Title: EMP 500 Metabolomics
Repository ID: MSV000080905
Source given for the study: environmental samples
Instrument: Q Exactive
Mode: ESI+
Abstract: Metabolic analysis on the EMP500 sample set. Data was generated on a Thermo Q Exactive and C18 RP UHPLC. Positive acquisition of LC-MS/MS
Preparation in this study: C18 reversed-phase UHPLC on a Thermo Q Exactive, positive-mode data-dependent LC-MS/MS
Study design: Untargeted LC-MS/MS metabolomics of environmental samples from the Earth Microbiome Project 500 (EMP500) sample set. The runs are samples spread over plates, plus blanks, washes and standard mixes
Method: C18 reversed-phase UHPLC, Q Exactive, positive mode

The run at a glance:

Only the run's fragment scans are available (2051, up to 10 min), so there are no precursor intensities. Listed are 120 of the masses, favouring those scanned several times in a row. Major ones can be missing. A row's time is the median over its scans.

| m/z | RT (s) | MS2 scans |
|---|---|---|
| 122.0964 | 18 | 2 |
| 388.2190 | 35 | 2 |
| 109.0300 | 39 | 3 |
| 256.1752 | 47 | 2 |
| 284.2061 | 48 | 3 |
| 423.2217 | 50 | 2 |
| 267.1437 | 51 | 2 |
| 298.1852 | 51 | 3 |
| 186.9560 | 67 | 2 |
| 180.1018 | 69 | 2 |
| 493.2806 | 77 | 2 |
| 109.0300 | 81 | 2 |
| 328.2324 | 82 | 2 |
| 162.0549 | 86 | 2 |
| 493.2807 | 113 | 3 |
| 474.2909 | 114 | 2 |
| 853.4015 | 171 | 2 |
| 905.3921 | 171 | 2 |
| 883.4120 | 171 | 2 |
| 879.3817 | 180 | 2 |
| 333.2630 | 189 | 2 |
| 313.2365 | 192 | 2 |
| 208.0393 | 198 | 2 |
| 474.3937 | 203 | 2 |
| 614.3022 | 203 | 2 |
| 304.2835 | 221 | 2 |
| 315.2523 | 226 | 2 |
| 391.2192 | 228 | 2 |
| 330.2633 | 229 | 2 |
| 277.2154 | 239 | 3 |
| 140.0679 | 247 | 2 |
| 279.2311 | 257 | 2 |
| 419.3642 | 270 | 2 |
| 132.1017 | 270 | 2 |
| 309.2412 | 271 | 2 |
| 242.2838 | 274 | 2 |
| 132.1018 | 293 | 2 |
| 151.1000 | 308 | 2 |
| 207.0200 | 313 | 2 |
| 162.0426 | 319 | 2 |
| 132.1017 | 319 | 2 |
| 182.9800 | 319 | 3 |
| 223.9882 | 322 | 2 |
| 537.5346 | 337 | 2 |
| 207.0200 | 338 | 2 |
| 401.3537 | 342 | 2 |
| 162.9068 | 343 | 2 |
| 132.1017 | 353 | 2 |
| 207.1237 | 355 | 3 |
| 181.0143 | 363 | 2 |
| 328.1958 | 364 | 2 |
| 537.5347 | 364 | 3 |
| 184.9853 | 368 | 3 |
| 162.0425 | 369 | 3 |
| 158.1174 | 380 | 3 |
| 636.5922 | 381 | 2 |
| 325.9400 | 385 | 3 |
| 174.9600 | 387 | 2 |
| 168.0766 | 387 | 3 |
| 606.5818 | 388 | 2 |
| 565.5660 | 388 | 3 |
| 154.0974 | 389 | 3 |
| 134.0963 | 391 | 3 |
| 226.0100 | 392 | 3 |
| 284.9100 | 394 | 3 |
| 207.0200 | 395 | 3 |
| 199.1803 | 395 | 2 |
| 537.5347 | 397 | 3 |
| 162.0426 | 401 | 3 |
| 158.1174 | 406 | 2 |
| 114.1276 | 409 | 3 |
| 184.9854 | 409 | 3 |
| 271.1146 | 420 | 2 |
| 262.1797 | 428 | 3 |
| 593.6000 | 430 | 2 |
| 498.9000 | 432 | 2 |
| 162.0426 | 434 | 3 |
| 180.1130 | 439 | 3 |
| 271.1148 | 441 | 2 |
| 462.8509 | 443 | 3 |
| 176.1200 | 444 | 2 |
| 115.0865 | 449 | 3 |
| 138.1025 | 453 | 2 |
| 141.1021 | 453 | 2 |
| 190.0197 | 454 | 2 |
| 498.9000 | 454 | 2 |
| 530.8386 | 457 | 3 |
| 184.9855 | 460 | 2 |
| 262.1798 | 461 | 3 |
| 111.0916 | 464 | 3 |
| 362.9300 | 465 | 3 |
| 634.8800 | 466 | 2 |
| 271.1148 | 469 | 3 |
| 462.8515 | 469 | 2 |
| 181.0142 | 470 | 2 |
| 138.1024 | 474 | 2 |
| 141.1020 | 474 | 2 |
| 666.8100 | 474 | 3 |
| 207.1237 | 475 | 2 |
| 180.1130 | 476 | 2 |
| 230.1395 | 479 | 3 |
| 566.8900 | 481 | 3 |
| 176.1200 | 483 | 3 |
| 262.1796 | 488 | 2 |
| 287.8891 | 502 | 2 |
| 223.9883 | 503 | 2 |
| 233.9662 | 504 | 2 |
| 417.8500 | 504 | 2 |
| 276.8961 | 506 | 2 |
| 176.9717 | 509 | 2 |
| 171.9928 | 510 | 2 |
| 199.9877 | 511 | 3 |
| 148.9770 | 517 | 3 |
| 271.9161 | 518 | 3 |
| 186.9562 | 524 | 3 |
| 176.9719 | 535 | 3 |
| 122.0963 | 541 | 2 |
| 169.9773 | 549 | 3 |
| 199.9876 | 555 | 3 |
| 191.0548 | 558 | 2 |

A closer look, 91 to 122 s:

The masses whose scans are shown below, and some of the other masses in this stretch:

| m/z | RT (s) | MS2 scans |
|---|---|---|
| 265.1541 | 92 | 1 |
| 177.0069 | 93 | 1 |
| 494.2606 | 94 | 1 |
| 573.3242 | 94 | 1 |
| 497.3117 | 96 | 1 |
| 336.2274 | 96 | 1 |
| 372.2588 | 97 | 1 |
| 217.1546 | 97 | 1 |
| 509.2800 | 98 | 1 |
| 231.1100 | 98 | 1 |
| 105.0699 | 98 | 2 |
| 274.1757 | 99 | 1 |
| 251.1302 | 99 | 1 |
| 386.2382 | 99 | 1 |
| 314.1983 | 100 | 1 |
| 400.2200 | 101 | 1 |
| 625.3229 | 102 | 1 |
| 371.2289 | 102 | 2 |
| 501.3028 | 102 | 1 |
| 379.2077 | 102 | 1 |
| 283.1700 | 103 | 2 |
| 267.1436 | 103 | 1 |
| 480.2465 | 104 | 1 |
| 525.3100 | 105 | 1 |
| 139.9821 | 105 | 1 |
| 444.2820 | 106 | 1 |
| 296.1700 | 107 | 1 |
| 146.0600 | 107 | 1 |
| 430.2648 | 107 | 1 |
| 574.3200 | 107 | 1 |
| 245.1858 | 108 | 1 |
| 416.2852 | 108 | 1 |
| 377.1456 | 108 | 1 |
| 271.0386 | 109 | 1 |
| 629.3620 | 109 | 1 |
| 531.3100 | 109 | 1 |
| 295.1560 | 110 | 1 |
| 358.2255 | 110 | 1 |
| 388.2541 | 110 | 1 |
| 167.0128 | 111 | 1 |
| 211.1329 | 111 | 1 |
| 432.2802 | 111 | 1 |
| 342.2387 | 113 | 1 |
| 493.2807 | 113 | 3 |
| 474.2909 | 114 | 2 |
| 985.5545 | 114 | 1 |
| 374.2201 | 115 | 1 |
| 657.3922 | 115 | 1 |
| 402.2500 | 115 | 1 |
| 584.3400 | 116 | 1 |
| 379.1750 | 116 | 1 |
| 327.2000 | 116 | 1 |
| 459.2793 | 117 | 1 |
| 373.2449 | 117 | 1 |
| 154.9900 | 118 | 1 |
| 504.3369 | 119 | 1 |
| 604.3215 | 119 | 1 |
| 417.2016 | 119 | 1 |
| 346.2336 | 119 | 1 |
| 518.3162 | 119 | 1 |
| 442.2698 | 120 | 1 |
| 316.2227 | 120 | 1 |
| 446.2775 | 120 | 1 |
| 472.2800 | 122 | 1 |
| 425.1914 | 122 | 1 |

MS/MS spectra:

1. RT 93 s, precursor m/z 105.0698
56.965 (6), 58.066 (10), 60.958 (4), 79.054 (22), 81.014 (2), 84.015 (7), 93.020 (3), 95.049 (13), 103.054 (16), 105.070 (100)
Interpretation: Composition C8H9+; not identified further.

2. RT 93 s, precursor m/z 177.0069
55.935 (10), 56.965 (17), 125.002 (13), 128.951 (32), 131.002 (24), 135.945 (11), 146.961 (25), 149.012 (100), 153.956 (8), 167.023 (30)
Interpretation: Reads as metal adduct ion. Confidence 0.85.

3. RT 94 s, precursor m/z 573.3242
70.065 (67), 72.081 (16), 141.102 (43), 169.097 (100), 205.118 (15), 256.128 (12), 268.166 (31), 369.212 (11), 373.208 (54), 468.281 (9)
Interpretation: Fragments with one fitting formula: 72.081 C4H10N+, 70.065 C4H8N+. Often a marker: 70.065 (proline immonium); isomers are possible. No confident formula. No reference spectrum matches.

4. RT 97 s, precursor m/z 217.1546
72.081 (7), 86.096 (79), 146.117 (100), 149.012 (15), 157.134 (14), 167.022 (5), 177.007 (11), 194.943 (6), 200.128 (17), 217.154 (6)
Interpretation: C10H21N2O3+; most likely C10H20N2O3 as [M+H]+. No structure assigned. Confidence 0.96. Likely class: Carboxylic acids and derivatives.
Peak formulas, by exact mass:
217.154 precursor
200.128 C10H18NO3+ (loss of NH3)
157.134 C8H17N2O+ (loss of C2H4O2)
146.117 C7H16NO2+ (loss of C3H5NO)
86.096 C5H12N+
72.081 C4H10N+

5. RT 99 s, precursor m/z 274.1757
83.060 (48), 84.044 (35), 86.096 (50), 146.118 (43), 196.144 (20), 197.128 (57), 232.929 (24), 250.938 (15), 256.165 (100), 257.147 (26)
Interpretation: C12H24N3O4+; most likely C12H23N3O4 as [M+H]+. No structure assigned. Confidence 0.91.
Peak formulas, by exact mass:
256.165 C12H22N3O3+ (loss of H2O)
197.128 C10H17N2O2+ (loss of C2H7NO2)
196.144 C10H18N3O+ (loss of C2H6O3)
146.118 C7H16NO2+
86.096 C5H12N+
84.044 C4H6NO+
83.060 C4H7N2+

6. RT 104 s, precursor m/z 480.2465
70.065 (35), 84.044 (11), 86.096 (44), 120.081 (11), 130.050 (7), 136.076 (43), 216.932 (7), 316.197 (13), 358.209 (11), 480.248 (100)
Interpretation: Fragments with one fitting formula: 130.050 C5H8NO3+, 120.081 C8H10N+, 86.096 C5H12N+, 84.044 C4H6NO+, 70.065 C4H8N+. Often a marker: 120.081 (phenylalanine immonium), 86.096 (leucine or isoleucine immonium), 84.044 (glutamate or glutamine fragment); isomers are possible. No confident formula. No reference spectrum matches.

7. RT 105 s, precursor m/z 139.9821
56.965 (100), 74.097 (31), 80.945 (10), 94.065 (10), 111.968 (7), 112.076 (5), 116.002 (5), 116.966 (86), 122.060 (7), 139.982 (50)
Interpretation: Reads as inorganic or metal-containing ion. Confidence 0.80.

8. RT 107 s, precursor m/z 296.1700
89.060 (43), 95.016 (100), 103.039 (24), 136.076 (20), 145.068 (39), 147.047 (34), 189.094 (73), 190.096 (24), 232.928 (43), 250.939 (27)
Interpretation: Best ion formula, uncertain: C12H26NO7+. A better scan would help confirm this. Some main peaks are unassigned, so the spectrum may be mixed.

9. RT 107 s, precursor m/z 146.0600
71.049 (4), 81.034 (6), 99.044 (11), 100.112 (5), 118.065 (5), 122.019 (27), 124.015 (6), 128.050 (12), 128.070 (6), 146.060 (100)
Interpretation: Composition C9H8NO+; not identified further.

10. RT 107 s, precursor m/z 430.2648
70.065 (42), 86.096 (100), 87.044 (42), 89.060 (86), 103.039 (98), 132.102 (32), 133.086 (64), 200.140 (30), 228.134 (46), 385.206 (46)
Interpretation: Best ion formula, uncertain: C18H40NO10+. Confidence 0.83.
Peak formulas, by exact mass:
385.206 C16H33O10+ (loss of C2H7N)
133.086 C6H13O3+
103.039 C4H7O3+
89.060 C4H9O2+
87.044 C4H7O2+

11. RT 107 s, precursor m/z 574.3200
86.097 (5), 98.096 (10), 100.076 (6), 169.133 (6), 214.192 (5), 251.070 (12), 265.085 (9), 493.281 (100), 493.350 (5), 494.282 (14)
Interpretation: Fragments with one fitting formula: 100.076 C5H10NO+, 98.096 C6H12N+, 86.097 C5H12N+. No confident formula. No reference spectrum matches.

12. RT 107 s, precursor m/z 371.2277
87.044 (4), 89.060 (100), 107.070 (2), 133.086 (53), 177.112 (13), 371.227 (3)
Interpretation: [M+H]+ of C16H34O9, probably Octaethylene glycol, OCCOCCOCCOCCOCCOCCOCCOCCO. Confidence 0.73.
Chance of each structure for C16H34O9 [M+H]+:
Octaethylene glycol, OCCOCCOCCOCCOCCOCCOCCOCCO: 73%
none of these: 27%
Peak formulas, by exact mass:
371.227 precursor
177.112 C8H17O4+
133.086 C6H13O3+
89.060 C4H9O2+
87.044 C4H7O2+

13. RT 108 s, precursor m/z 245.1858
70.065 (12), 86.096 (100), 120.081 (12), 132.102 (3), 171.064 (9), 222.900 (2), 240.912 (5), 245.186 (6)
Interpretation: [M+H]+ of C12H24N2O3; a weak lead is H-Leu-Ile-OH, CCC(C)C(NC(=O)C(N)CC(C)C)C(=O)O or something close to it. Confidence 0.55.
Peak formulas, by exact mass:
245.186 precursor
120.081 C8H10N+
86.096 C5H12N+
70.065 C4H8N+

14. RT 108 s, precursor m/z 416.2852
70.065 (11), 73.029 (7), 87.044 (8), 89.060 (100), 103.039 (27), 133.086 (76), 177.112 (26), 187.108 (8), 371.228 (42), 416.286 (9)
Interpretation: C18H42NO9+; most likely C18H38O9 as [M+NH4]+. No structure assigned. Confidence 0.83.
Chance of each structure for C18H38O9 [M+NH4]+:
3,6,9,12,15,18,21,24-octaoxahexacosan-1-ol, CCOCCOCCOCCOCCOCCOCCOCCOCCO: 41%
none of these: 59%
Peak formulas, by exact mass:
416.286 precursor
371.228 C16H35O9+ (loss of C2H7N)
177.112 C8H17O4+
133.086 C6H13O3+
103.039 C4H7O3+
89.060 C4H9O2+
87.044 C4H7O2+
73.029 C3H5O2+

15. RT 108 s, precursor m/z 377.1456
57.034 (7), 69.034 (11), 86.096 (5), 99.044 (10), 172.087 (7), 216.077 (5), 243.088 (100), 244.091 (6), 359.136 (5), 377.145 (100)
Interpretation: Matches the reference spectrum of Riboflavin. Formula C17H20N4O6, ion [M+H]+, structure Cc1cc2nc3c(O)nc(=O)nc-3n(CC(O)C(O)C(O)CO)c2cc1C. Isomers are not excluded.
Peak formulas, by exact mass:
377.145 precursor
359.136 C17H19N4O5+ (loss of H2O)
216.077 C11H10N3O2+
172.087 C10H10N3+
99.044 C5H7O2+
69.034 C4H5O+
57.034 C3H5O+

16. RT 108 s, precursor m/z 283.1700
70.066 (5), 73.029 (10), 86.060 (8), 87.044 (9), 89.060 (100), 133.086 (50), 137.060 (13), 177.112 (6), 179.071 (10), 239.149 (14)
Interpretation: Fragments with one fitting formula: 133.086 C6H13O3+, 89.060 C4H9O2+, 87.044 C4H7O2+, 73.029 C3H5O2+. Often a marker: 133.086 (polyethylene glycol unit), 89.060 (polyethylene glycol unit); isomers are possible. No confident formula. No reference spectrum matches.

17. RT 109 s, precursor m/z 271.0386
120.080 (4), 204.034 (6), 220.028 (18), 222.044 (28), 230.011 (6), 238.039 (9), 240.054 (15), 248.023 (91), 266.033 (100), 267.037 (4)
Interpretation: Reads as metal adduct ion. Confidence 0.66.

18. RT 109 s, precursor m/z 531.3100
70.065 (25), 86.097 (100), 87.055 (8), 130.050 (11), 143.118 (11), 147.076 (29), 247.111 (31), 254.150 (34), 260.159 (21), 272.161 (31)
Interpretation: Fragments with one fitting formula: 147.076 C5H11N2O3+, 143.118 C7H15N2O+, 130.050 C5H8NO3+, 87.055 C3H7N2O+, 86.097 C5H12N+, 70.065 C4H8N+. Often a marker: 86.097 (leucine or isoleucine immonium), 70.065 (proline immonium); isomers are possible. No confident formula. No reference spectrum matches.

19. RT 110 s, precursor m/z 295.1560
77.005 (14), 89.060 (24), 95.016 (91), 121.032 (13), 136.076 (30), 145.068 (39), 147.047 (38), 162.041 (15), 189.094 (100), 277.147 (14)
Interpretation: Neutral losses: H2O to 277.147. Fragments with one fitting formula: 89.060 C4H9O2+. Often a marker: 89.060 (polyethylene glycol unit); isomers are possible. No confident formula. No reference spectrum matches.

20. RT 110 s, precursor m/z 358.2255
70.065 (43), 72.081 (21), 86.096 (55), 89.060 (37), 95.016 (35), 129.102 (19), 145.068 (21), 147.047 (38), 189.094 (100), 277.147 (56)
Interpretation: Fragments with one fitting formula: 129.102 C6H13N2O+, 89.060 C4H9O2+, 86.096 C5H12N+, 72.081 C4H10N+, 70.065 C4H8N+. Often a marker: 89.060 (polyethylene glycol unit), 86.096 (leucine or isoleucine immonium), 70.065 (proline immonium); isomers are possible. No confident formula. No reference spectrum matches.

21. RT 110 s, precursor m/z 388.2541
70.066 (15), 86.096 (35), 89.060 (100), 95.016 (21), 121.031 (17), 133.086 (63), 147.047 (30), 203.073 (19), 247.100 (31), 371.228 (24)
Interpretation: Composition C16H38NO9+; not identified further. Confidence 0.99.
Peak formulas, by exact mass:
371.228 C16H35O9+ (loss of NH3)
133.086 C6H13O3+
89.060 C4H9O2+

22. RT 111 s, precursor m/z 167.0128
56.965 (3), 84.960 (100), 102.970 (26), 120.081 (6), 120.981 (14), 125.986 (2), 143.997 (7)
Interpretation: Reads as inorganic or metal-containing ion. Confidence 0.80.

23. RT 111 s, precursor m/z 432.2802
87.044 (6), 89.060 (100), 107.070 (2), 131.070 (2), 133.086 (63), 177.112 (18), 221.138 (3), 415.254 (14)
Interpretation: [M+NH4]+ of C18H38O10, probably Nonaethylene glycol, OCCOCCOCCOCCOCCOCCOCCOCCOCCO. Confidence 0.88.
Chance of each structure for C18H38O10 [M+NH4]+:
Nonaethylene glycol, OCCOCCOCCOCCOCCOCCOCCOCCOCCO: 88%
none of these: 12%
Peak formulas, by exact mass:
415.254 C18H39O10+ (loss of NH3)
177.112 C8H17O4+
133.086 C6H13O3+
89.060 C4H9O2+
87.044 C4H7O2+

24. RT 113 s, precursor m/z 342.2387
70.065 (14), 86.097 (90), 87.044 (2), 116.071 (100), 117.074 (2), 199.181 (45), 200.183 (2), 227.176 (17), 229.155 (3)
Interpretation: [M+H]+ of C17H31N3O4; a weak lead is Ile-Ile-Pro, CCC(C)C(N)C(=O)NC(C(=O)N1CCCC1C(=O)O)C(C)CC or something close to it. Confidence 0.53.
Chance of each structure for C17H31N3O4 [M+H]+:
Ile-Ile-Pro, CCC(C)C(N)C(=O)NC(C(=O)N1CCCC1C(=O)O)C(C)CC: 25%
Ile-Leu-Pro, CCC(C)C(N)C(=O)NC(CC(C)C)C(=O)N1CCCC1C(=O)O: 8%
Leu-Ile-Pro, CCC(C)C(NC(=O)C(N)CC(C)C)C(=O)N1CCCC1C(=O)O: 5%
Leu-Leu-Pro, CC(C)CC(N)C(=O)NC(CC(C)C)C(=O)N1CCCC1C(=O)O: 5%
none of these: 57%
Peak formulas, by exact mass:
227.176 C12H23N2O2+
199.181 C11H23N2O+
116.071 C5H10NO2+
86.097 C5H12N+
70.065 C4H8N+

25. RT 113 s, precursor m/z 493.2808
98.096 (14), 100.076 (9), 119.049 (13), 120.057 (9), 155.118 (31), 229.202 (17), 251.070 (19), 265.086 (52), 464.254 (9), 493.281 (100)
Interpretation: [M+H]+ of C28H36N4O4; a weak lead is O=C1C2c3cc(ccc3OC2c2ccc(O)cc2)C2CC(O)=NCCCN1CCCCNCCCN2 or something close to it. Confidence 0.52. Likely class: 2-arylbenzofuran flavonoids.
Chance of each structure for C28H36N4O4 [M+H]+:
O=C1C2c3cc(ccc3OC2c2ccc(O)cc2)C2CC(O)=NCCCN1CCCCNCCCN2: 35%
O=C1CC2NCCCNCCCCN(CCCN1)C(=O)C=Cc1ccc(O)c(c1)Oc1ccc2cc1: 12%
O=C1CC2NCCCNCCCCN(CCCN1)C(=O)C1c3c(cccc32)OC1c1ccc(O)cc1: 11%
O=C1CC2NCCCCNCCCN(CCCN1)C(=O)C1c3cc2ccc3OC1c1ccc(O)cc1: 6%
none of these: 36%
Peak formulas, by exact mass:
493.281 precursor
464.254 C27H34N3O4+ (loss of CH3N)
265.086 C17H13O3+
251.070 C16H11O3+
229.202 C11H25N4O+
155.118 C8H15N2O+
120.057 C8H8O+•
119.049 C8H7O+
100.076 C5H10NO+
98.096 C6H12N+

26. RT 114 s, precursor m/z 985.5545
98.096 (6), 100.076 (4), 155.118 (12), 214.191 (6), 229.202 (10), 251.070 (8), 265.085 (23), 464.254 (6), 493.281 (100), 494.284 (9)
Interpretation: Appears at about the same time as scan 25, and the two masses fit one molecule, C28H36N4O4, as [M+H]+ there and [2M+H]+ here. So this ion is probably C56H73N8O8+.
Peak formulas, by exact mass:
251.070 C16H11O3+
229.202 C11H25N4O+
214.191 C11H24N3O+
155.118 C8H15N2O+
100.076 C5H10NO+
98.096 C6H12N+

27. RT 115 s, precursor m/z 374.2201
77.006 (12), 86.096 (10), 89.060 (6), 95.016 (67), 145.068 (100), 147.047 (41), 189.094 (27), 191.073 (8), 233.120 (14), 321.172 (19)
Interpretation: Fragments with one fitting formula: 89.060 C4H9O2+, 86.096 C5H12N+. No confident formula. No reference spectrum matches.

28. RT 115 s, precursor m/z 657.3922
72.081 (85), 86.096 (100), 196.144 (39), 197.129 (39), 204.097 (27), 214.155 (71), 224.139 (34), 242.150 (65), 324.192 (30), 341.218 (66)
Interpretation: Best ion formula, uncertain: C29H53N8O9+. Confidence 0.58.
Chance of each structure for C29H52N8O9 [M+H]+:
CCC(C)C(NC(=O)C(NC(=O)C(CC(C)C)NC(=O)C(N)CCC(N)=O)C(C)C)C(=O)NC(C)C(=O)NC(CC(N)=O)C(=O)O: 22%
none of these: 78%
Peak formulas, by exact mass:
242.150 C11H20N3O3+
224.139 C11H18N3O2+
214.155 C10H20N3O2+
204.097 C7H14N3O4+
197.129 C10H17N2O2+
196.144 C10H18N3O+
86.096 C5H12N+
72.081 C4H10N+

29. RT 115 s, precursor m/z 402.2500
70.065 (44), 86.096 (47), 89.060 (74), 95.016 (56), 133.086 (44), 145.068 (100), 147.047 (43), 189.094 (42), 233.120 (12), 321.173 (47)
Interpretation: Best ion formula, uncertain: C20H36NO7+. A better scan would help confirm this. Some main peaks are unassigned, so the spectrum may be mixed.

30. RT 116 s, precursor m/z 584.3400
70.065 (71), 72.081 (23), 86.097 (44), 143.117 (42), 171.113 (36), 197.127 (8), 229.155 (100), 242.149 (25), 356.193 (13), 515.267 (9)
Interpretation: C26H46N7O8+; most likely C26H45N7O8 as [M+H]+. No structure assigned. A better scan would help confirm this. Confidence 0.80.
Peak formulas, by exact mass:
356.193 C15H26N5O5+
229.155 C11H21N2O3+
171.113 C8H15N2O2+
143.117 C7H15N2O+
86.097 C5H12N+
72.081 C4H10N+
70.065 C4H8N+

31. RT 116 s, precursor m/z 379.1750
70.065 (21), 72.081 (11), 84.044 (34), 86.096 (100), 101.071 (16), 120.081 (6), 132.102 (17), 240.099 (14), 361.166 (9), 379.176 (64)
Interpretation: Tentative formulas, best first: C21H23N4O3+ 0.54. If right, neutral C21H22N4O3, [M+H]+. Assuming C21H23N4O3+: assigned product ions: 361.166 C21H21N4O2+, 132.102 C6H14NO2+, 120.081 C8H10N+, 101.071 C4H9N2O+, 86.096 C5H12N+, 84.044 C4H6NO+, 72.081 C4H10N+, 70.065 C4H8N+. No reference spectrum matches.

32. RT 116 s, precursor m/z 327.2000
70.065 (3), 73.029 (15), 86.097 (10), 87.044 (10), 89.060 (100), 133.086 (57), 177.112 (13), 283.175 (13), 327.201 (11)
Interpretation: Fragments with one fitting formula: 133.086 C6H13O3+, 89.060 C4H9O2+, 87.044 C4H7O2+, 86.097 C5H12N+, 73.029 C3H5O2+. Often a marker: 133.086 (polyethylene glycol unit), 89.060 (polyethylene glycol unit); isomers are possible. No confident formula. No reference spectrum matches.

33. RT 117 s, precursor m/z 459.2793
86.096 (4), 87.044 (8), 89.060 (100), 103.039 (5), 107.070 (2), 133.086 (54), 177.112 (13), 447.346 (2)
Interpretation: Tentatively decaethylene glycol, OCCOCCOCCOCCOCCOCCOCCOCCOCCOCCO (C20H42O11, [M+H]+). Confidence 0.67.
Chance of each structure for C20H42O11 [M+H]+:
decaethylene glycol, OCCOCCOCCOCCOCCOCCOCCOCCOCCOCCO: 67%
none of these: 33%
Peak formulas, by exact mass:
177.112 C8H17O4+
133.086 C6H13O3+
103.039 C4H7O3+
89.060 C4H9O2+
87.044 C4H7O2+

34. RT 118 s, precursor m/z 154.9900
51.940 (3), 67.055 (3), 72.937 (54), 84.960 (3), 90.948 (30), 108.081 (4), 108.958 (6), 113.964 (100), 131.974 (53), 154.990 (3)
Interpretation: Reads as inorganic or metal-containing ion. Confidence 0.80.

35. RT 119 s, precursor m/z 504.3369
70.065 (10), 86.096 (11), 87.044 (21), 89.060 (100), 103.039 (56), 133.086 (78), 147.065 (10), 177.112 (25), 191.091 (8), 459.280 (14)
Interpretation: C22H50NO11+; most likely C22H46O11 as [M+NH4]+. No structure assigned. Confidence 0.75.
Peak formulas, by exact mass:
459.280 C20H43O11+ (loss of C2H7N)
191.091 C8H15O5+
177.112 C8H17O4+
147.065 C6H11O4+
133.086 C6H13O3+
103.039 C4H7O3+
89.060 C4H9O2+
87.044 C4H7O2+

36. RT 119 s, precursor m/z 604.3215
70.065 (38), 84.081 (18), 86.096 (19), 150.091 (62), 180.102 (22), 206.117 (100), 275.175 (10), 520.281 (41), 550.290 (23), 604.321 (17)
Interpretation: Neutral losses: 3 H2O to 550.290. Fragments with one fitting formula: 86.096 C5H12N+, 84.081 C5H10N+, 70.065 C4H8N+. Often a marker: 86.096 (leucine or isoleucine immonium), 84.081 (lysine or pipecolate immonium), 70.065 (proline immonium); isomers are possible. No confident formula. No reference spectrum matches.

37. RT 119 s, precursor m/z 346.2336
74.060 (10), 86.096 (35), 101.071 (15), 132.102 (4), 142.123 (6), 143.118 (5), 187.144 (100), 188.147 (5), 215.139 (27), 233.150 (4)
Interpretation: C16H32N3O5+; most likely C16H31N3O5 as [M+H]+. No structure assigned. Confidence 0.99.
Chance of each structure for C16H31N3O5 [M+H]+:
Thr-Ile-Ile, CCC(C)C(NC(=O)C(NC(=O)C(N)C(C)O)C(C)CC)C(=O)O: 13%
Thr-Ile-Leu, CCC(C)C(NC(=O)C(N)C(C)O)C(=O)NC(CC(C)C)C(=O)O: 7%
Thr-Leu-Ile, CCC(C)C(NC(=O)C(CC(C)C)NC(=O)C(N)C(C)O)C(=O)O: 5%
none of these: 75%
Peak formulas, by exact mass:
215.139 C10H19N2O3+
187.144 C9H19N2O2+
143.118 C7H15N2O+
142.123 C8H16NO+
101.071 C4H9N2O+
86.096 C5H12N+
74.060 C3H8NO+

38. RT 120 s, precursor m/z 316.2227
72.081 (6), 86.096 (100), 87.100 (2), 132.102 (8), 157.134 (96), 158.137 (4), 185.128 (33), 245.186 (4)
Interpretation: C15H30N3O4+; most likely C15H29N3O4 as [M+H]+. No structure assigned. Confidence 1.00.
Chance of each structure for C15H29N3O4 [M+H]+:
Ala-Ile-Ile, CCC(C)C(NC(=O)C(NC(=O)C(C)N)C(C)CC)C(=O)O: 8%
Ala-Ile-Leu, CCC(C)C(NC(=O)C(C)N)C(=O)NC(CC(C)C)C(=O)O: 6%
Ala-Leu-Ile, CCC(C)C(NC(=O)C(CC(C)C)NC(=O)C(C)N)C(=O)O: 5%
Ala-Leu-Leu, CC(C)CC(NC(=O)C(CC(C)C)NC(=O)C(C)N)C(=O)O: 3%
none of these: 78%
Peak formulas, by exact mass:
245.186 C12H25N2O3+ (loss of C3H5NO)
185.128 C9H17N2O2+
157.134 C8H17N2O+
132.102 C6H14NO2+
86.096 C5H12N+
72.081 C4H10N+

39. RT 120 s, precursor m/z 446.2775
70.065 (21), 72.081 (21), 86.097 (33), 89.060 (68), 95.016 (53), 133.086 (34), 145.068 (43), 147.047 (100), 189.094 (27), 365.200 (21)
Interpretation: Fragments with one fitting formula: 133.086 C6H13O3+, 89.060 C4H9O2+, 86.097 C5H12N+, 72.081 C4H10N+, 70.065 C4H8N+. Often a marker: 133.086 (polyethylene glycol unit), 89.060 (polyethylene glycol unit), 86.097 (leucine or isoleucine immonium); isomers are possible. No confident formula. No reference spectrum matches.

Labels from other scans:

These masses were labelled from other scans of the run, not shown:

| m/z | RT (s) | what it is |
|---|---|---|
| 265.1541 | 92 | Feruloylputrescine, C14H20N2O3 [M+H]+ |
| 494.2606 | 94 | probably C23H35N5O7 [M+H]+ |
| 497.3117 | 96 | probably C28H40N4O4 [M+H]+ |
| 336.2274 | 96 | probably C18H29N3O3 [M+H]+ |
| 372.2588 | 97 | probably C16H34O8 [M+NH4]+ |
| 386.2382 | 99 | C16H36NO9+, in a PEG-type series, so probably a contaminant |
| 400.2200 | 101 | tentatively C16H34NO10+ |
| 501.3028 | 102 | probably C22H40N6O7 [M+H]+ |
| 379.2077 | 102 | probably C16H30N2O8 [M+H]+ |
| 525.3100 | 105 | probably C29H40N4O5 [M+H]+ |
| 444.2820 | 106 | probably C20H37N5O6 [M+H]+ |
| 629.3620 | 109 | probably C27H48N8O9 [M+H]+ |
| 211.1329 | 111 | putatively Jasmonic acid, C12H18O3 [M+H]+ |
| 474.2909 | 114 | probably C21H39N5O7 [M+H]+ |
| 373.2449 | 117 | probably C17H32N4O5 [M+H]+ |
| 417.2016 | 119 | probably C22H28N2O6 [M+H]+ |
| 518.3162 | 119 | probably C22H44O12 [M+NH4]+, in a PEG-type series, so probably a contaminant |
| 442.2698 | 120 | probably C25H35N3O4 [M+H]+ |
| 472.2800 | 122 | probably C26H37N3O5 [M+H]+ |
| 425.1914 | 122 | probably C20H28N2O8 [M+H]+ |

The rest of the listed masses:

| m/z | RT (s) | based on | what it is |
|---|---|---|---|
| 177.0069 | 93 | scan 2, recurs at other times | probably a metal adduct ion (perhaps background, or a peak's tail) |
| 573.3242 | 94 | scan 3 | unknown |
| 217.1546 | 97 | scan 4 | probably C10H20N2O3 [M+H]+ |
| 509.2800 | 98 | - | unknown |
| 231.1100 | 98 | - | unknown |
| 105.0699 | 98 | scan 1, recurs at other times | probably C8H9+ (perhaps background, or a peak's tail) |
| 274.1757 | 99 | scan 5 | probably C12H23N3O4 [M+H]+ |
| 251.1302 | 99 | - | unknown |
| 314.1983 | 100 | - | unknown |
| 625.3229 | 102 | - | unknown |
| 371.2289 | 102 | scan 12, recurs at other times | likely Octaethylene glycol, C16H34O9 [M+H]+, usually a lab contaminant (perhaps background, or a peak's tail) |
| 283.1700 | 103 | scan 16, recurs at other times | unknown (perhaps background, or a peak's tail) |
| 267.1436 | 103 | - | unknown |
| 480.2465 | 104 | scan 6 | unknown |
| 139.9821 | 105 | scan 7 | probably an inorganic or metal-containing ion |
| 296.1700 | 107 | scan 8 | tentatively C12H26NO7+ (the spectrum may be mixed) |
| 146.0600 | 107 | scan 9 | probably C9H8NO+ |
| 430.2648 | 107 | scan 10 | tentatively C18H40NO10+, in a PEG-type series, so probably a contaminant |
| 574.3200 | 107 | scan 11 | unknown |
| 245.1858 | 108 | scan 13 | tentatively H-Leu-Ile-OH or an isomer, C12H24N2O3 [M+H]+ |
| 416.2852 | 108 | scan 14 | probably C18H38O9 [M+NH4]+ |
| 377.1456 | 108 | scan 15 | putatively Riboflavin, C17H20N4O6 [M+H]+ |
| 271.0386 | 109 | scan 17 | probably a metal adduct ion |
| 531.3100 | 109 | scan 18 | unknown |
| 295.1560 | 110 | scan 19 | unknown |
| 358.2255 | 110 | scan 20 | unknown |
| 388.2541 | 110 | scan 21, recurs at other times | C16H38NO9+ (perhaps background, or a peak's tail) |
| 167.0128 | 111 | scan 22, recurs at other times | probably an inorganic or metal-containing ion (perhaps background, or a peak's tail) |
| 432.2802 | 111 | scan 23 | likely Nonaethylene glycol, C18H38O10 [M+NH4]+, usually a lab contaminant |
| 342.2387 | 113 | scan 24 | tentatively Ile-Ile-Pro or an isomer, C17H31N3O4 [M+H]+ |
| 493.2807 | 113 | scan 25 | tentatively O=C1C2c3cc(ccc3OC2c2ccc(O)cc2)C2CC(O)=NCCCN1CCCCNCCCN2 or an isomer, C28H36N4O4 [M+H]+ |
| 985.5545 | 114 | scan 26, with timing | probably [2M+H]+ of the molecule that gives 493.2807 (C28H36N4O4) |
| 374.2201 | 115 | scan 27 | unknown |
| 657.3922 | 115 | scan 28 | tentatively C29H53N8O9+ |
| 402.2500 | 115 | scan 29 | tentatively C20H36NO7+ (the spectrum may be mixed) |
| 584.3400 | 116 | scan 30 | probably C26H45N7O8 [M+H]+ |
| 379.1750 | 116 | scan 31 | unknown |
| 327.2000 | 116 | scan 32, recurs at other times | unknown (perhaps background, or a peak's tail) |
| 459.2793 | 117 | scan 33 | tentatively decaethylene glycol, C20H42O11 [M+H]+, usually a lab contaminant |
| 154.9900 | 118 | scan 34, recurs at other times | probably an inorganic or metal-containing ion (perhaps background, or a peak's tail) |
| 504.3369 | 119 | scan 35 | probably C22H46O11 [M+NH4]+ |
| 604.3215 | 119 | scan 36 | unknown |
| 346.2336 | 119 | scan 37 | probably C16H31N3O5 [M+H]+ |
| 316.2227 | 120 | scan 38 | probably C15H29N3O4 [M+H]+ |
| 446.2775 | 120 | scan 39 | unknown |

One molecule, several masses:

- At 113 s, 2 masses probably come from one molecule, tentatively O=C1C2c3cc(ccc3OC2c2ccc(O)cc2)C2CC(O)=NCCCN1CCCCNCCCN2 or an isomer (C28H36N4O4): 493.2807 [M+H]+ and 985.5545 [2M+H]+.